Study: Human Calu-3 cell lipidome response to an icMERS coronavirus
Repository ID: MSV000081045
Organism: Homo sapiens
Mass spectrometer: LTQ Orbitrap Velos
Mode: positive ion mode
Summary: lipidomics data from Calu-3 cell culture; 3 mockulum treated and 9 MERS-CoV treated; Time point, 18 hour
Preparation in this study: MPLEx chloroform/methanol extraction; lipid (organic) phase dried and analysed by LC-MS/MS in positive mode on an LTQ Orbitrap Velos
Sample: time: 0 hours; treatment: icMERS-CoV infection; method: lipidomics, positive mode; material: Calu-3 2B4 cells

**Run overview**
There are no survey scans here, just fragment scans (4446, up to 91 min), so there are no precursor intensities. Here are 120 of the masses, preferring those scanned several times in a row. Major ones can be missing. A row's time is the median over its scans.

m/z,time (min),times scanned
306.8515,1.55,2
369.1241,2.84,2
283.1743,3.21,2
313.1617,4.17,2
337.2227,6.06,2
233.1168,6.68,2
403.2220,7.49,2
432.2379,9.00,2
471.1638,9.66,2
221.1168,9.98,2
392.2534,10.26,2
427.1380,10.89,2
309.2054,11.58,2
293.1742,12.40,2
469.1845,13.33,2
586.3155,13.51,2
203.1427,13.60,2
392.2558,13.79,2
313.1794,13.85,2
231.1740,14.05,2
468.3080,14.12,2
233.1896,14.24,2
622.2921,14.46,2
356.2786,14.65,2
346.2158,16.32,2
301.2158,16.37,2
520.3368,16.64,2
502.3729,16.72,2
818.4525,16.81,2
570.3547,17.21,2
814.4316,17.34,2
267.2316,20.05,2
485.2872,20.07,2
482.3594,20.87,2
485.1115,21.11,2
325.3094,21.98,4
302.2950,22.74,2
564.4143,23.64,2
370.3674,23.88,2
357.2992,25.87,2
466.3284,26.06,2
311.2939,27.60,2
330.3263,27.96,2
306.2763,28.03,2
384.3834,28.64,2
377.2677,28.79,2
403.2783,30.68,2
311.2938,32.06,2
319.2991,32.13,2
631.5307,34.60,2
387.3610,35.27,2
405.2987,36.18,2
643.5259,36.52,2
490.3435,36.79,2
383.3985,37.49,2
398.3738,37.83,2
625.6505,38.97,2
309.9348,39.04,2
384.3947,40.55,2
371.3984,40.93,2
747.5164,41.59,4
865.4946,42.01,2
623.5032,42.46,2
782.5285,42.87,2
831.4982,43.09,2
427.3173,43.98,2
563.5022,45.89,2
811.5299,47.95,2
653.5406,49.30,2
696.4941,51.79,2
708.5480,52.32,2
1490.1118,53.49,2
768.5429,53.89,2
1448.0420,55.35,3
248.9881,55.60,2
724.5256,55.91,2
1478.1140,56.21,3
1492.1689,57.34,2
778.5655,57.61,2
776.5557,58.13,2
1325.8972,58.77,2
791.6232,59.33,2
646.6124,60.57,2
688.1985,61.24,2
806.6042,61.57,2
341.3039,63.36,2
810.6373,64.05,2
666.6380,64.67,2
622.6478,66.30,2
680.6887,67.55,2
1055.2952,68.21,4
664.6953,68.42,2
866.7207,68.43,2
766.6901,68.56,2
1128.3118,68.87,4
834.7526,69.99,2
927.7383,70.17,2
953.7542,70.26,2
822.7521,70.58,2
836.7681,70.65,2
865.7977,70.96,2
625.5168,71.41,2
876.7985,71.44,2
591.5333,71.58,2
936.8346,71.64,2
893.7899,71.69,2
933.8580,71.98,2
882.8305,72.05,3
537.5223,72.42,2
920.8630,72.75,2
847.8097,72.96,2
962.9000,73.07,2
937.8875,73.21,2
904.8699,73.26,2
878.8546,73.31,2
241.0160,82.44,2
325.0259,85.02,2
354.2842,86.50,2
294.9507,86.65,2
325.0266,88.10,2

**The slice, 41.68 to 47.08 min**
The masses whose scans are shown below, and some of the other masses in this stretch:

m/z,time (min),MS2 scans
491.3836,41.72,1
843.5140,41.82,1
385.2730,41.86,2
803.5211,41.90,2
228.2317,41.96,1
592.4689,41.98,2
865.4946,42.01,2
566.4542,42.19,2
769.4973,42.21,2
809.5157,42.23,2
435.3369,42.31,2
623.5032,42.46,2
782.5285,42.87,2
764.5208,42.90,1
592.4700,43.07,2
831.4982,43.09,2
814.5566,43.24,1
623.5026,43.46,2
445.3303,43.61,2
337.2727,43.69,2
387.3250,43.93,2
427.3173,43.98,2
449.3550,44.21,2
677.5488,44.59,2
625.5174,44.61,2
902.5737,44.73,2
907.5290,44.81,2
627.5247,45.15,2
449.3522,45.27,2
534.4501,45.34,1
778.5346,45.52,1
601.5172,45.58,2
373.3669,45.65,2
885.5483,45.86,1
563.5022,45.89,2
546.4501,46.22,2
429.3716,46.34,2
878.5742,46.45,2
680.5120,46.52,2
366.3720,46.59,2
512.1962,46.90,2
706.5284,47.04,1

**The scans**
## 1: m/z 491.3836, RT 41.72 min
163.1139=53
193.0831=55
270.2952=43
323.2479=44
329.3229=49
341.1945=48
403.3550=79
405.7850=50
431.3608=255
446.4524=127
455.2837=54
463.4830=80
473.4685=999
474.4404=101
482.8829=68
Best ion formula, uncertain: C29H51N2O4+. A better scan would help confirm this. Much of the strong signal is not assigned to this ion.

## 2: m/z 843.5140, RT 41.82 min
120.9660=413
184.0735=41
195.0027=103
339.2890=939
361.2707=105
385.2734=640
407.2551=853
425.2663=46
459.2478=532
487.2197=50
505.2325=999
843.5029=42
Best ion formula, uncertain: C46H77NaO10P+.
Peaks:
195.0027 C3H9NaO6P+
339.2890 C21H39O3+
361.2707 C21H38NaO3+
385.2734 C25H37O3+
459.2478 C21H41NaO7P+
487.2197 C25H37NaO6P+

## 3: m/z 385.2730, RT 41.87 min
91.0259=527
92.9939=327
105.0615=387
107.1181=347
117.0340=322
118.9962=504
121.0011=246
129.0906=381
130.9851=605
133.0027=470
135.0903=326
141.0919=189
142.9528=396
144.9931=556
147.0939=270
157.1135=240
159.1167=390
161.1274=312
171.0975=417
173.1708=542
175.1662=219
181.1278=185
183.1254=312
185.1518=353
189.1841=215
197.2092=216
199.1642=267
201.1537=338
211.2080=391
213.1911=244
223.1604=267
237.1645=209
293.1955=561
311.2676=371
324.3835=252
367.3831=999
The ion is C25H37O3+. A better scan would help confirm this. Much of the strong signal is not assigned to this ion.

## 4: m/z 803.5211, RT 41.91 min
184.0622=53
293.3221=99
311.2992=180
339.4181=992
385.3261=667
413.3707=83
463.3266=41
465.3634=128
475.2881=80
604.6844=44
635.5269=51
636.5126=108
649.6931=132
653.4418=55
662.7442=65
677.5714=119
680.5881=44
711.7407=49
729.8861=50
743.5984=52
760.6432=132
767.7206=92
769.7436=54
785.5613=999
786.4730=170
Best ion formula, uncertain: C46H76O9P+. Another ion of the same compound would help confirm this. Much of the strong signal is not assigned to this ion.

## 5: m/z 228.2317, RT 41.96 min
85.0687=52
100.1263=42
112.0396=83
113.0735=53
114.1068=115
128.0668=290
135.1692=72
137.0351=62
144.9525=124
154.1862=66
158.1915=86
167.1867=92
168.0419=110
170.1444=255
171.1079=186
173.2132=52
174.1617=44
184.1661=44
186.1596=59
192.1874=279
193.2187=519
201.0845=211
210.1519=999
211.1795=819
Best ion formula, uncertain: C14H30NO+.

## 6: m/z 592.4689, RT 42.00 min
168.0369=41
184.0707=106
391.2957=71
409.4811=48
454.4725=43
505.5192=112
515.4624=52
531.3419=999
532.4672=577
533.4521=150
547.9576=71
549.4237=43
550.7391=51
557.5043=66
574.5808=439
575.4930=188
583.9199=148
Best ion formula, uncertain: C32H67NO6P+.

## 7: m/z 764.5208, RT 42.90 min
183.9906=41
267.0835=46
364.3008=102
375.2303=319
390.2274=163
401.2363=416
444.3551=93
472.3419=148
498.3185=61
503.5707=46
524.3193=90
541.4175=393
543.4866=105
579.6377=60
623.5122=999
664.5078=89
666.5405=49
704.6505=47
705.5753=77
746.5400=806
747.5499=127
Best ion formula, uncertain: C43H75NO8P+.

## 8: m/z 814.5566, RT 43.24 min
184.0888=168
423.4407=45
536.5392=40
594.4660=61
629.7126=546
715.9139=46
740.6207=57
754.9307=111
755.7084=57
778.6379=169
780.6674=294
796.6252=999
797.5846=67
Best ion formula, uncertain: C44H81NO10P+. Much of the strong signal is not assigned to this ion.

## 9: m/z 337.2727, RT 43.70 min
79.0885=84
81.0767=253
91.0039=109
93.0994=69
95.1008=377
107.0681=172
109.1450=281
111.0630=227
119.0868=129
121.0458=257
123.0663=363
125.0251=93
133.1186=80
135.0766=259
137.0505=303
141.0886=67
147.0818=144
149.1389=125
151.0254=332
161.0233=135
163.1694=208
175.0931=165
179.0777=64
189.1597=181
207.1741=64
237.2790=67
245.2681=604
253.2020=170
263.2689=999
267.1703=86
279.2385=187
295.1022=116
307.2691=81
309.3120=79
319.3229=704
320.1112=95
Best ion formula, uncertain: C21H37O3+.

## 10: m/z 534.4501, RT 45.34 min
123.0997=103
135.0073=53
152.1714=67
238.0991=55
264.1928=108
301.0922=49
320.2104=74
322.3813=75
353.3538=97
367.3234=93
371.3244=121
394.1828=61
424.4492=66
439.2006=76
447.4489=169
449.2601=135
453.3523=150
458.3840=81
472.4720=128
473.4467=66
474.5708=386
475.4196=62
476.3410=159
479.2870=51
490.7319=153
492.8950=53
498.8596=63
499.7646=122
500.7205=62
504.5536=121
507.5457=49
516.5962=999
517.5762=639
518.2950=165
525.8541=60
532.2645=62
Best ion formula, uncertain: C33H60NO4+. A better scan would help confirm this. Much of the strong signal is not assigned to this ion.

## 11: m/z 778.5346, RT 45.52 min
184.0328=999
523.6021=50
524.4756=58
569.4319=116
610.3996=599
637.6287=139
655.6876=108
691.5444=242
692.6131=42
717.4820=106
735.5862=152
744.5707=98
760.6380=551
Best ion formula, uncertain: C44H77NO8P+. A better scan would help confirm this.

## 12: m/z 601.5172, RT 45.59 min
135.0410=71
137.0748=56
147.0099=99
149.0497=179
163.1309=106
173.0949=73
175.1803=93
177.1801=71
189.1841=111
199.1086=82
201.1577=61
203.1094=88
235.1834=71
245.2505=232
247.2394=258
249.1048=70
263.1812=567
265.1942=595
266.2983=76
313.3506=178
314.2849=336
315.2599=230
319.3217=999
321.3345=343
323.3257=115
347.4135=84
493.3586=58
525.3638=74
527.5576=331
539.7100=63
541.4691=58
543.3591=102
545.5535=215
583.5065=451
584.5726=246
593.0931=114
Best ion formula, uncertain: C39H69O4+. A better scan would help confirm this.

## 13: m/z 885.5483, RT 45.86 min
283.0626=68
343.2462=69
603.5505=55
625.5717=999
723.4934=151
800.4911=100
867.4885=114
Tentatively the lipid PI 38:5 (C47H81O13P, [M+H]+). A better scan would help confirm this.
Peaks:
343.2462 C19H35O5+
603.5505 C43H71O+
625.5717 C46H73+
723.4934 C41H72O8P+

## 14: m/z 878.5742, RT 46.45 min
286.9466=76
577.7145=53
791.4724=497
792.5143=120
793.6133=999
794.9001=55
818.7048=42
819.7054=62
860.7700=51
Best ion formula, uncertain: C45H85NO13P+. Another ion of the same compound would help confirm this. Much of the strong signal is not assigned to this ion.

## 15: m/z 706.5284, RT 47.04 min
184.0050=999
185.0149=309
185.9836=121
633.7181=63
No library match. Formula candidates: C38H78NO6P2+, score 0.27.

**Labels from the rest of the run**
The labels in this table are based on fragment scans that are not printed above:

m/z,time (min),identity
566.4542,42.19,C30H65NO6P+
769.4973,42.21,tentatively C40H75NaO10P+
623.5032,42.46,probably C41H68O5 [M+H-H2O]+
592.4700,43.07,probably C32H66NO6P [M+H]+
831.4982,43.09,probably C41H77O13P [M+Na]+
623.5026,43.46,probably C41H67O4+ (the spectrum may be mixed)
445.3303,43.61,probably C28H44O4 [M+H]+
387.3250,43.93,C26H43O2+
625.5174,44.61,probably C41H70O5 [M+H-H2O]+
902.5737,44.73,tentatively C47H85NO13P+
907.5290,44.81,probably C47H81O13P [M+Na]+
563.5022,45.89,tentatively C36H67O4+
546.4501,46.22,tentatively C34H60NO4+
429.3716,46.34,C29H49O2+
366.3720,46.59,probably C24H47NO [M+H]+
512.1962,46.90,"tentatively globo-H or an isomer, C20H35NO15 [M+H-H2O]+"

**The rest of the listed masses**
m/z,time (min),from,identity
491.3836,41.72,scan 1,tentatively C29H51N2O4+ (the spectrum may be mixed)
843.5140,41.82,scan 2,tentatively C46H77NaO10P+
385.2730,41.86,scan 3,probably C25H37O3+ (the spectrum may be mixed)
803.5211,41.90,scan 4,tentatively C46H76O9P+ (the spectrum may be mixed)
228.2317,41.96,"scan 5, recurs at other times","tentatively C14H30NO+ (perhaps background, or a peak's tail)"
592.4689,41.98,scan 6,tentatively C32H67NO6P+
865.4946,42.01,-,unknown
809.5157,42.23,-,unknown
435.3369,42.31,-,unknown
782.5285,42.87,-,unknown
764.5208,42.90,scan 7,tentatively C43H75NO8P+
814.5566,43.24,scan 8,tentatively C44H81NO10P+ (the spectrum may be mixed)
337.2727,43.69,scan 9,tentatively C21H37O3+
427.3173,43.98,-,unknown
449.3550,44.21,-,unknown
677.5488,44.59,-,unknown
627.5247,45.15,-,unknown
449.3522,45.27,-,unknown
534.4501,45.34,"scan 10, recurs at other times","tentatively C33H60NO4+ (the spectrum may be mixed) (perhaps background, or a peak's tail)"
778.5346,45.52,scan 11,tentatively C44H77NO8P+
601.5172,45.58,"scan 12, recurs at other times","tentatively C39H69O4+ (perhaps background, or a peak's tail)"
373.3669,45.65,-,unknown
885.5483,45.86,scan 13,"tentatively PI 38:5, C47H81O13P [M+H]+"
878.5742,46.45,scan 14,tentatively C45H85NO13P+ (the spectrum may be mixed)
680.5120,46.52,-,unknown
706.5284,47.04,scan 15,unknown